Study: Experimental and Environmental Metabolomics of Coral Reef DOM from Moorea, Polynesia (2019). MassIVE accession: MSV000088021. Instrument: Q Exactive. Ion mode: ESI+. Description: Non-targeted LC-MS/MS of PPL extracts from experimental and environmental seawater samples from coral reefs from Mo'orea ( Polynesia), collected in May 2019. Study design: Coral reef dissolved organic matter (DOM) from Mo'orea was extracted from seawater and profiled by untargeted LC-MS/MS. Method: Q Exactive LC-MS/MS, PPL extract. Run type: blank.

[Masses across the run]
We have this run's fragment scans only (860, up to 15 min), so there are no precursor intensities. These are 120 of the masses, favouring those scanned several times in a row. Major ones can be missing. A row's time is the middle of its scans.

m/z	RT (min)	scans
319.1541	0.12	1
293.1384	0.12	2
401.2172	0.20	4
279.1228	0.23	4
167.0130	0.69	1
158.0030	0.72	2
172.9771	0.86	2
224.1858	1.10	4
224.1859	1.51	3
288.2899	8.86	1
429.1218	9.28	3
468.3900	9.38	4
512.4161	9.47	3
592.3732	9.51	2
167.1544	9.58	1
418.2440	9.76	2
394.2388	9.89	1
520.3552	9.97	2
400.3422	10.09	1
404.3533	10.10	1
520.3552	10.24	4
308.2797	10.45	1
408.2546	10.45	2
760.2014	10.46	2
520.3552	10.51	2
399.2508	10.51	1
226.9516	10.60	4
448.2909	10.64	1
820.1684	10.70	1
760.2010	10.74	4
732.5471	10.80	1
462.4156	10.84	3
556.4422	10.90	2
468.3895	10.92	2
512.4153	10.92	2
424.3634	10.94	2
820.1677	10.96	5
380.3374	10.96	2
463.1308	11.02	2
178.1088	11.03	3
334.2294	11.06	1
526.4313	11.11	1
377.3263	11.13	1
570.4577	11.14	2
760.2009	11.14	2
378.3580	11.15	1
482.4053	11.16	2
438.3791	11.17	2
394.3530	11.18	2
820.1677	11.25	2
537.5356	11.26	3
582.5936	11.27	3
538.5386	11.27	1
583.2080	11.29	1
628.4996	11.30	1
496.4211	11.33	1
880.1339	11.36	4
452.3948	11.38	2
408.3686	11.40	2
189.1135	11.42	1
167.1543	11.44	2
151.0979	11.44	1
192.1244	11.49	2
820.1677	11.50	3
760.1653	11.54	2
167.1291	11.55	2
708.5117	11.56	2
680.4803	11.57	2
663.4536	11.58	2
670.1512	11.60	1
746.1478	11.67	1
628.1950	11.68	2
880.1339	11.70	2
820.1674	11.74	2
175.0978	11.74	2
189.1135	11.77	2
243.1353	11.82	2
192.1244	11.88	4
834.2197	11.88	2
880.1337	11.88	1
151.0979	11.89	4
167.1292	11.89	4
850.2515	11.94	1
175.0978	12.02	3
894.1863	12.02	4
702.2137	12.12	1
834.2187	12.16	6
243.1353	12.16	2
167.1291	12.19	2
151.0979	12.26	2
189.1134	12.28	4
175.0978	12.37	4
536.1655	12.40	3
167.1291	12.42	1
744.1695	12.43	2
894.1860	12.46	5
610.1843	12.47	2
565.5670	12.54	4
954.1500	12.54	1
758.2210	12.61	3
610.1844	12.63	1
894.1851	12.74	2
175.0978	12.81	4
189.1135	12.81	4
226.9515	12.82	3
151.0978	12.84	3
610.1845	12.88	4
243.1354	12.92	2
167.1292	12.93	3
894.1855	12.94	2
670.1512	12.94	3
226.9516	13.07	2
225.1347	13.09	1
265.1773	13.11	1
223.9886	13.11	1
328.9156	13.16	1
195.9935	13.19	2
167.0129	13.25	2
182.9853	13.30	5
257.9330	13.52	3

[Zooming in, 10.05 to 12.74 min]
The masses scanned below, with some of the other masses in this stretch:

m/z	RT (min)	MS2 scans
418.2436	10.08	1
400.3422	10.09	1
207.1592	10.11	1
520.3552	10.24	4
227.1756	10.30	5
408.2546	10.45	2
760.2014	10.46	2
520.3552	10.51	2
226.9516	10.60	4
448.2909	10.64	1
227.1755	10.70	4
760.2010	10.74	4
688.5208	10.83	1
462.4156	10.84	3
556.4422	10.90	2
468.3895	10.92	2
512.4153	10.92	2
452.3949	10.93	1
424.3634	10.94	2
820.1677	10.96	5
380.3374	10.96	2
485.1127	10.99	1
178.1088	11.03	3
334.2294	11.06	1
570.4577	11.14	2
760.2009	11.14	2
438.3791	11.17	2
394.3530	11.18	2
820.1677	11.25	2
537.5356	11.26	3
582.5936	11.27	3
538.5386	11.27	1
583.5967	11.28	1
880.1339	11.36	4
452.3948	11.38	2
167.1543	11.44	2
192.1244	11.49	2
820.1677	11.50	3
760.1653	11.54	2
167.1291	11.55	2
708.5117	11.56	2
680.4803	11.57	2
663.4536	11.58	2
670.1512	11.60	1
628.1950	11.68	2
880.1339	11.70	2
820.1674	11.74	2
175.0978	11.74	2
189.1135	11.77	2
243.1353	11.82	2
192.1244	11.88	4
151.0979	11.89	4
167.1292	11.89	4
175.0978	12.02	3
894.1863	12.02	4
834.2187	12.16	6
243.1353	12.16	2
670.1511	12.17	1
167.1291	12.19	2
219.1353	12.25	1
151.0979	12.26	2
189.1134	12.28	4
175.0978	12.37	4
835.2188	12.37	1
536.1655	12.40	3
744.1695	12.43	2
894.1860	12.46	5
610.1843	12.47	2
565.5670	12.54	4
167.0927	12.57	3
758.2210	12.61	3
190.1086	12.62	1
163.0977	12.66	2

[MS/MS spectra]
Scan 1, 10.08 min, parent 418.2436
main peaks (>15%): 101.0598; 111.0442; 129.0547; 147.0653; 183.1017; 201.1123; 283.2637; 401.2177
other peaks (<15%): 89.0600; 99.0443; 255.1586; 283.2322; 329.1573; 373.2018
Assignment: Ion formula C20H36NO8+; adduct and structure open.
Fragment ions: 89.0600 C4H9O2+; 99.0443 C5H7O2+; 101.0598 C5H9O2+; 111.0442 C6H7O2+; 129.0547 C6H9O3+; 147.0653 C6H11O4+; 183.1017 C10H15O3+; 201.1123 C10H17O4+; 255.1586 C14H23O4+; 283.2637 C18H35O2+; 401.2177 C20H33O8+

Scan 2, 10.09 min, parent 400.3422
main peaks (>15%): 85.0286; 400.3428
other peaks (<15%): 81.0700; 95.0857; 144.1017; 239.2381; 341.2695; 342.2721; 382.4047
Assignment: Level 3: CAR 16:0 | C23H45NO4 | [M+H]+.
Fragment ions: 85.0286 C4H5O2+; 341.2695 C20H37O4+; 400.3428 C23H46NO4+ (precursor)

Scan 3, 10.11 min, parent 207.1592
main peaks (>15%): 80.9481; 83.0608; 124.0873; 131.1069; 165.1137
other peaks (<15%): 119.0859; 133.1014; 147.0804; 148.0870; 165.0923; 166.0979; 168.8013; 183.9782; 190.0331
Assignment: Ion formula probably C10H23O4+. The call may need more than this one scan.

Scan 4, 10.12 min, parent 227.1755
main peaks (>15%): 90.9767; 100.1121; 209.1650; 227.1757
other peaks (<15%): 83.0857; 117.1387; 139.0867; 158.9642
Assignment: Ion formula C12H23N2O2+; adduct and structure open.
Fragment ions: 83.0857 C6H11+; 100.1121 C6H14N+; 209.1650 C12H21N2O+; 227.1757 C12H23N2O2+ (precursor)

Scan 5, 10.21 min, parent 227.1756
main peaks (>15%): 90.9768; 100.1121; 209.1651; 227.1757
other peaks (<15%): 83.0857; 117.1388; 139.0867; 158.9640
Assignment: Ion formula C12H23N2O2+; adduct and structure open.
Fragment ions: 83.0857 C6H11+; 100.1121 C6H14N+; 209.1651 C12H21N2O+; 227.1757 C12H23N2O2+ (precursor)

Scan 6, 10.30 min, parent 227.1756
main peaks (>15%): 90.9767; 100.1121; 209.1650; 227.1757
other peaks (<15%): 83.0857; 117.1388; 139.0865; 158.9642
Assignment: Ion formula C12H23N2O2+; adduct and structure open.
Fragment ions: 83.0857 C6H11+; 100.1121 C6H14N+; 209.1650 C12H21N2O+; 227.1757 C12H23N2O2+ (precursor)

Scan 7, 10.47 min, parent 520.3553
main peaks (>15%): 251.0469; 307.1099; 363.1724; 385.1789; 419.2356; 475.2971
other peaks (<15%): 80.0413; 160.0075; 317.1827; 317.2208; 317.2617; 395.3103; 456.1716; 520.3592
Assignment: [M+NH4]+ of C30H47O4P, probably bis(2,4-ditert-butylphenyl) ethyl phosphate, CCOP(=O)(Oc1ccc(C(C)(C)C)cc1C(C)(C)C)Oc1ccc(C(C)(C)C)cc1C(C)(C)C.
Possible structures for C30H47O4P [M+NH4]+ (probability): bis(2,4-ditert-butylphenyl) ethyl phosphate, CCOP(=O)(Oc1ccc(C(C)(C)C)cc1C(C)(C)C)Oc1ccc(C(C)(C)C)cc1C(C)(C)C, p=72%; none of these, p=28%
Fragment ions: 251.0469 C12H12O4P+; 307.1099 C16H20O4P+; 363.1724 C20H28O4P+; 419.2356 C24H36O4P+; 475.2971 C28H44O4P+; 520.3592 C30H51NO4P+ (precursor)

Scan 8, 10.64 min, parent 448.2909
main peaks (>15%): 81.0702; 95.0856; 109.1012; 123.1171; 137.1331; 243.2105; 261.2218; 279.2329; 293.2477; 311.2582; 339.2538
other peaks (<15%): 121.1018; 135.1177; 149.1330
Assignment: Likely formula C22H38O8 ([M+NH4]+, ion C22H42NO8+). Likely class: Fatty Acyls.
Fragment ions: 81.0702 C6H9+; 95.0856 C7H11+; 109.1012 C8H13+; 121.1018 C9H13+; 123.1171 C9H15+; 135.1177 C10H15+; 137.1331 C10H17+; 149.1330 C11H17+; 243.2105 C18H27+; 279.2329 C18H31O2+; 293.2477 C19H33O2+; 311.2582 C19H35O3+; 339.2538 C20H35O4+

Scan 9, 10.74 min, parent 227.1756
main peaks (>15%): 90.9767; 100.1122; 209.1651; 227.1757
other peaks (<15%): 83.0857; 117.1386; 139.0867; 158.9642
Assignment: Ion formula C12H23N2O2+; adduct and structure open.
Fragment ions: 83.0857 C6H11+; 100.1122 C6H14N+; 209.1651 C12H21N2O+; 227.1757 C12H23N2O2+ (precursor)

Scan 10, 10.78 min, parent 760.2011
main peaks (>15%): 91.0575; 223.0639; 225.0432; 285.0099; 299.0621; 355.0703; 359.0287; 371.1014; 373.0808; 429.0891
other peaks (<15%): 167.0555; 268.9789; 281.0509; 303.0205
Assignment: Reads as siloxane background ion.

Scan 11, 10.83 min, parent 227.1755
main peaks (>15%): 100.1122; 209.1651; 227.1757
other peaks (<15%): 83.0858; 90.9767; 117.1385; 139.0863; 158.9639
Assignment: Ion formula C12H23N2O2+; adduct and structure open.
Fragment ions: 100.1122 C6H14N+; 209.1651 C12H21N2O+; 227.1757 C12H23N2O2+ (precursor)

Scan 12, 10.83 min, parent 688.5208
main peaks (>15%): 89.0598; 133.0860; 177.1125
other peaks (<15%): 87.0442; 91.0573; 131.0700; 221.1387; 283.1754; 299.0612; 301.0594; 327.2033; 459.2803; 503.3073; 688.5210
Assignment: Likely formula C34H70O12 ([M+NH4]+, ion C34H74NO12+). Likely class: Organooxygen compounds.
Possible structures for C34H70O12 [M+NH4]+ (probability): CCCCCCCCCCCCOCCOCCOCCOCCOCCOCCOCCOCCOCCOCCOCCO, p=36%; CCCCCCCCCCC(C)OCCOCCOCCOCCOCCOCCOCCOCCOCCOCCOCCO (in silico), p=4%; none of these, p=60%
Fragment ions: 87.0442 C4H7O2+; 89.0598 C4H9O2+; 133.0860 C6H13O3+; 177.1125 C8H17O4+; 503.3073 C22H47O12+; 688.5210 C34H74NO12+ (precursor)

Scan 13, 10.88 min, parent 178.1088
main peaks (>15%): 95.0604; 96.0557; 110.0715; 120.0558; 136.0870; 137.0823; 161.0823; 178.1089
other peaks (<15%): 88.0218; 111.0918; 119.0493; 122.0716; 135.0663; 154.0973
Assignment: Ion formula C8H12N5+; adduct and structure open.
Fragment ions: 95.0604 C5H7N2+; 96.0557 C4H6N3+; 110.0715 C5H8N3+; 111.0918 C6H11N2+; 120.0558 C6H6N3+; 122.0716 C6H8N3+; 135.0663 C6H7N4+; 136.0870 C7H10N3+; 137.0823 C6H9N4+; 161.0823 C8H9N4+; 178.1089 C8H12N5+ (precursor)

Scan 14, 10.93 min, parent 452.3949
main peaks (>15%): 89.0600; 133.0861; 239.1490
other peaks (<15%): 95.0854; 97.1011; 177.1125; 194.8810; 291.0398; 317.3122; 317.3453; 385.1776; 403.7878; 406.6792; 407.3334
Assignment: Likely formula C24H50O6 ([M+NH4]+, ion C24H54NO6+). Likely class: Organooxygen compounds.
Fragment ions: 95.0854 C7H11+; 97.1011 C7H13+; 239.1490 C10H23O6+

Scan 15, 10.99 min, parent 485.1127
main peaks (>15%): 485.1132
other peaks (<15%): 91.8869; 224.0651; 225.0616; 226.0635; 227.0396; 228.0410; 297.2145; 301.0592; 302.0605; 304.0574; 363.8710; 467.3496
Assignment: Ion formula C23H21F3N2NaO3S+; adduct and structure open. This ion alone may not settle the call.
Fragment ions: 224.0651 C10H10F3NNa+; 225.0616 C9H9F3N2Na+; 485.1132 C23H21F3N2NaO3S+ (precursor)

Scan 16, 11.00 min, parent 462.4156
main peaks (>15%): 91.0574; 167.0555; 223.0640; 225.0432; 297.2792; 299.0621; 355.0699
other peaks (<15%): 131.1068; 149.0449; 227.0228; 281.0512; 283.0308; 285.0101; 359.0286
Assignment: Fragments with one fitting formula: 149.0449 C5H9O5+, 131.1068 C7H15O2+.

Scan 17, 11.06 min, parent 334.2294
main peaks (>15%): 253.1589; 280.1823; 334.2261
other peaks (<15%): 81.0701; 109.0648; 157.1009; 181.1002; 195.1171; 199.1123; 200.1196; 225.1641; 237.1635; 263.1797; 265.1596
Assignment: Fragments with one fitting formula: 157.1009 C12H13+, 109.0648 C7H9O+, 81.0701 C6H9+.

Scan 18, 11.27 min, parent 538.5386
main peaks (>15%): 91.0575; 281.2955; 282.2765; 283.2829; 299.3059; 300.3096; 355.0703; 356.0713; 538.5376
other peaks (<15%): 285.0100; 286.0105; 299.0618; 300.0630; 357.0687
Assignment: Ion formula C34H69N2O2+; adduct and structure open. The selected precursor is its M+1 isotope peak.

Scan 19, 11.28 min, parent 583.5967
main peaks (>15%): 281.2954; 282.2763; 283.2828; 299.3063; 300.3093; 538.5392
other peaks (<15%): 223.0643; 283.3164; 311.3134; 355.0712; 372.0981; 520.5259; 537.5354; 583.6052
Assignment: Ion formula probably C36H76N3O2+. The selected precursor is its M+1 isotope peak.

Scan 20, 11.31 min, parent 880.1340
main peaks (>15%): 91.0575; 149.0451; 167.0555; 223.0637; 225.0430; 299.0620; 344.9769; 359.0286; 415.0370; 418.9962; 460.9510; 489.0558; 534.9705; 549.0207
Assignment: Reads as siloxane background ion.

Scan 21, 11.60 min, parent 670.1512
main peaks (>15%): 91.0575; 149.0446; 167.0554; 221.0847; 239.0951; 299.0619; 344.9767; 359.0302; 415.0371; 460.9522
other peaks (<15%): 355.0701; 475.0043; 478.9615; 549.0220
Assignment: Reads as siloxane background ion.

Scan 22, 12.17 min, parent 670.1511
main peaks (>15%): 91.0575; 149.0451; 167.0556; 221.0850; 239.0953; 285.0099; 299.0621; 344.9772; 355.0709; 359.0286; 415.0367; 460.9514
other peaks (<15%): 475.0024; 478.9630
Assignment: Reads as siloxane background ion.

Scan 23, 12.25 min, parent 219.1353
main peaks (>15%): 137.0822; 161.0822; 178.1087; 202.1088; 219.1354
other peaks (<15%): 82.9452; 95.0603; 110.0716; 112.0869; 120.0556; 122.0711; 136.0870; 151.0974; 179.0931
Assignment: Ion formula C10H15N6+; adduct and structure open.
Fragment ions: 95.0603 C5H7N2+; 110.0716 C5H8N3+; 112.0869 C5H10N3+; 120.0556 C6H6N3+; 122.0711 C6H8N3+; 136.0870 C7H10N3+; 137.0822 C6H9N4+; 151.0974 C7H11N4+; 161.0822 C8H9N4+; 178.1087 C8H12N5+; 202.1088 C10H12N5+; 219.1354 C10H15N6+ (precursor)

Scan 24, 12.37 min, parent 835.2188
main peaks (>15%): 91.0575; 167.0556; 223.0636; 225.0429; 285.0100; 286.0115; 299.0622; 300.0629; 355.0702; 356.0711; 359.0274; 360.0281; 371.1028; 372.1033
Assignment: Reads as siloxane background ion.

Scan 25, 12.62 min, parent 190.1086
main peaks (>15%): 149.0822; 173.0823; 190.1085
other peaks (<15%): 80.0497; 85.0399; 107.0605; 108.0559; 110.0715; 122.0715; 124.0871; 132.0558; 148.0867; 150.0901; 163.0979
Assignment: Ion formula C9H12N5+; adduct and structure open.
Fragment ions: 80.0497 C5H6N+; 107.0605 C6H7N2+; 108.0559 C5H6N3+; 110.0715 C5H8N3+; 122.0715 C6H8N3+; 124.0871 C6H10N3+; 132.0558 C7H6N3+; 148.0867 C8H10N3+; 149.0822 C7H9N4+; 163.0979 C8H11N4+; 173.0823 C9H9N4+; 190.1085 C9H12N5+ (precursor)

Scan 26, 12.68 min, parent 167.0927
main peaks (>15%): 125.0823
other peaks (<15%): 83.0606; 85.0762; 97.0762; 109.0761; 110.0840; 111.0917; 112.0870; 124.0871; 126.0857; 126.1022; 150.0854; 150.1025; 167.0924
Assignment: Likely formula C7H10N4O ([M+H]+, ion C7H11N4O+). Likely class: Organonitrogen compounds.
Possible structures for C7H10N4O [M+H]+ (probability): CC(=O)Nc1nc(C)nc(C)n1 (in silico), p=6%; CC(=O)Nc1nnc(C)c(C)n1 (in silico), p=5%; N-[6-(methylamino)pyrimidin-4-yl]acetamide, CNc1cc(NC(C)=O)ncn1, p=4%; none of these, p=85%
Fragment ions: 109.0761 C6H9N2+; 124.0871 C6H10N3+; 125.0823 C5H9N4+; 167.0924 C7H11N4O+ (precursor)

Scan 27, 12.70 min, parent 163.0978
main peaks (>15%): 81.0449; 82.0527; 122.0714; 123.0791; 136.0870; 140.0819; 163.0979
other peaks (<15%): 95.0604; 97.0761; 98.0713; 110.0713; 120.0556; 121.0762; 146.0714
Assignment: Ion formula C8H11N4+; adduct and structure open.
Fragment ions: 81.0449 C4H5N2+; 95.0604 C5H7N2+; 97.0761 C5H9N2+; 121.0762 C7H9N2+; 122.0714 C6H8N3+; 123.0791 C6H9N3+•; 136.0870 C7H10N3+; 146.0714 C8H8N3+; 163.0979 C8H11N4+ (precursor)

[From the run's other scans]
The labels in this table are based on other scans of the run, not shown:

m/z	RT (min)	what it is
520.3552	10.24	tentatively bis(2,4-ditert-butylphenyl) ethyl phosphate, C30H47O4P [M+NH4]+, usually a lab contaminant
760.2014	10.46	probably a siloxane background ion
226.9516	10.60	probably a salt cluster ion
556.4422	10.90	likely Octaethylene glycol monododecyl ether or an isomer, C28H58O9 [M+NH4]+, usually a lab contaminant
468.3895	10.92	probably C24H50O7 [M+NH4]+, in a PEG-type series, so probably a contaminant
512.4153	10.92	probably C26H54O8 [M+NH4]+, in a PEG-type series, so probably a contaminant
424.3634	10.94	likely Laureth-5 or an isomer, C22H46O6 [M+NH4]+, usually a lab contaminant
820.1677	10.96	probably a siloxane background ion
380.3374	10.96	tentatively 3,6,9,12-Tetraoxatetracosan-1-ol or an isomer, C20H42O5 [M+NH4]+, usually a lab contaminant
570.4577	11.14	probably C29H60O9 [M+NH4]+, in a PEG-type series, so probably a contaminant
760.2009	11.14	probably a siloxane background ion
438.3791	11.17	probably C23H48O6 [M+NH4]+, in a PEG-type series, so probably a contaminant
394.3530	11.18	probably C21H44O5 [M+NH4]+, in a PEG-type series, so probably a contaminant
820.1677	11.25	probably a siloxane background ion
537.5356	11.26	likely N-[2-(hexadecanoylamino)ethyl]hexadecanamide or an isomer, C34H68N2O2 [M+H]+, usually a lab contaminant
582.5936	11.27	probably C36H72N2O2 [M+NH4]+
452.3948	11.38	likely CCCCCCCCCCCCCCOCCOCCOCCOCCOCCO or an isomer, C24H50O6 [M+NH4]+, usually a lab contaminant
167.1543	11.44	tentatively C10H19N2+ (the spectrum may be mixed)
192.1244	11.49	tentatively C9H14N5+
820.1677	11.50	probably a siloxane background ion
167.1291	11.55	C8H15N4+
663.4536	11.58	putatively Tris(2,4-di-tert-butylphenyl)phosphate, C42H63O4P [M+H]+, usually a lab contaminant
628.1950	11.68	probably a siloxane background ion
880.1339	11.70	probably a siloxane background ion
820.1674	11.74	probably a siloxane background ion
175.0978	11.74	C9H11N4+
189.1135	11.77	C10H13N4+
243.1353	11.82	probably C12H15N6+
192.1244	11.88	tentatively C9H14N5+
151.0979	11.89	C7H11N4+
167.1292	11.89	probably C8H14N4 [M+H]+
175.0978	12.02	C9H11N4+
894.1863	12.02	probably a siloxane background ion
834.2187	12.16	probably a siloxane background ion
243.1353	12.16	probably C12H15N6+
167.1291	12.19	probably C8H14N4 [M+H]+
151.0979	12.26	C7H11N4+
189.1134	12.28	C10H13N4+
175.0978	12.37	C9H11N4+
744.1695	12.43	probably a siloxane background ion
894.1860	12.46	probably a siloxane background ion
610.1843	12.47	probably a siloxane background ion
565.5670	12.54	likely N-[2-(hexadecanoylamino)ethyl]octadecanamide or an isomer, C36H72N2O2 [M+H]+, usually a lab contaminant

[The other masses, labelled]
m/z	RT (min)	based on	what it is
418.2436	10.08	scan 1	C20H36NO8+
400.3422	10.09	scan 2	CAR 16:0, C23H45NO4 [M+H]+
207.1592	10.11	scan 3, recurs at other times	tentatively C10H23O4+ (perhaps background, or a peak's tail)
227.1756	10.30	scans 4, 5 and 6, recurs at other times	C12H23N2O2+ (perhaps background, or a peak's tail)
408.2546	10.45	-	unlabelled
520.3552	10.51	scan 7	likely bis(2,4-ditert-butylphenyl) ethyl phosphate, C30H47O4P [M+NH4]+, usually a lab contaminant
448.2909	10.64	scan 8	probably C22H38O8 [M+NH4]+
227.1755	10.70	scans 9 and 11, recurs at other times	C12H23N2O2+ (perhaps background, or a peak's tail)
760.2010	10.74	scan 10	probably a siloxane background ion
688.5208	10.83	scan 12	probably C34H70O12 [M+NH4]+, in a PEG-type series, so probably a contaminant
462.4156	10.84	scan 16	unlabelled
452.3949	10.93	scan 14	probably C24H50O6 [M+NH4]+, in a PEG-type series, so probably a contaminant
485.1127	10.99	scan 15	probably C23H21F3N2NaO3S+
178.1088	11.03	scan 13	C8H12N5+
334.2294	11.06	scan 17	unlabelled
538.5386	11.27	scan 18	perhaps an isotope peak of C34H69N2O2+
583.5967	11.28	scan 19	perhaps an isotope peak of C36H76N3O2+
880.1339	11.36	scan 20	probably a siloxane background ion
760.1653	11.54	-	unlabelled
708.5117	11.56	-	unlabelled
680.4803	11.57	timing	probably [M+NH4]+ of the molecule that gives 663.4536 (putatively Tris(2,4-di-tert-butylphenyl)phosphate), usually a lab contaminant
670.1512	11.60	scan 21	probably a siloxane background ion
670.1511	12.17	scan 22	probably a siloxane background ion
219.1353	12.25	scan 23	C10H15N6+
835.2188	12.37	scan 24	probably a siloxane background ion
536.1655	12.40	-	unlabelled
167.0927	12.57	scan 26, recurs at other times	probably C7H10N4O [M+H]+ (perhaps background, or a peak's tail)
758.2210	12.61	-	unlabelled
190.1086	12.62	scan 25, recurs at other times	C9H12N5+ (perhaps background, or a peak's tail)
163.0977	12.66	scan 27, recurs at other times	C8H11N4+ (perhaps background, or a peak's tail)

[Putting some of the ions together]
- At 11.58 min, 2 masses probably come from one molecule, putatively Tris(2,4-di-tert-butylphenyl)phosphate (C42H63O4P), usually a lab contaminant: 663.4536 [M+H]+ and 680.4803 [M+NH4]+.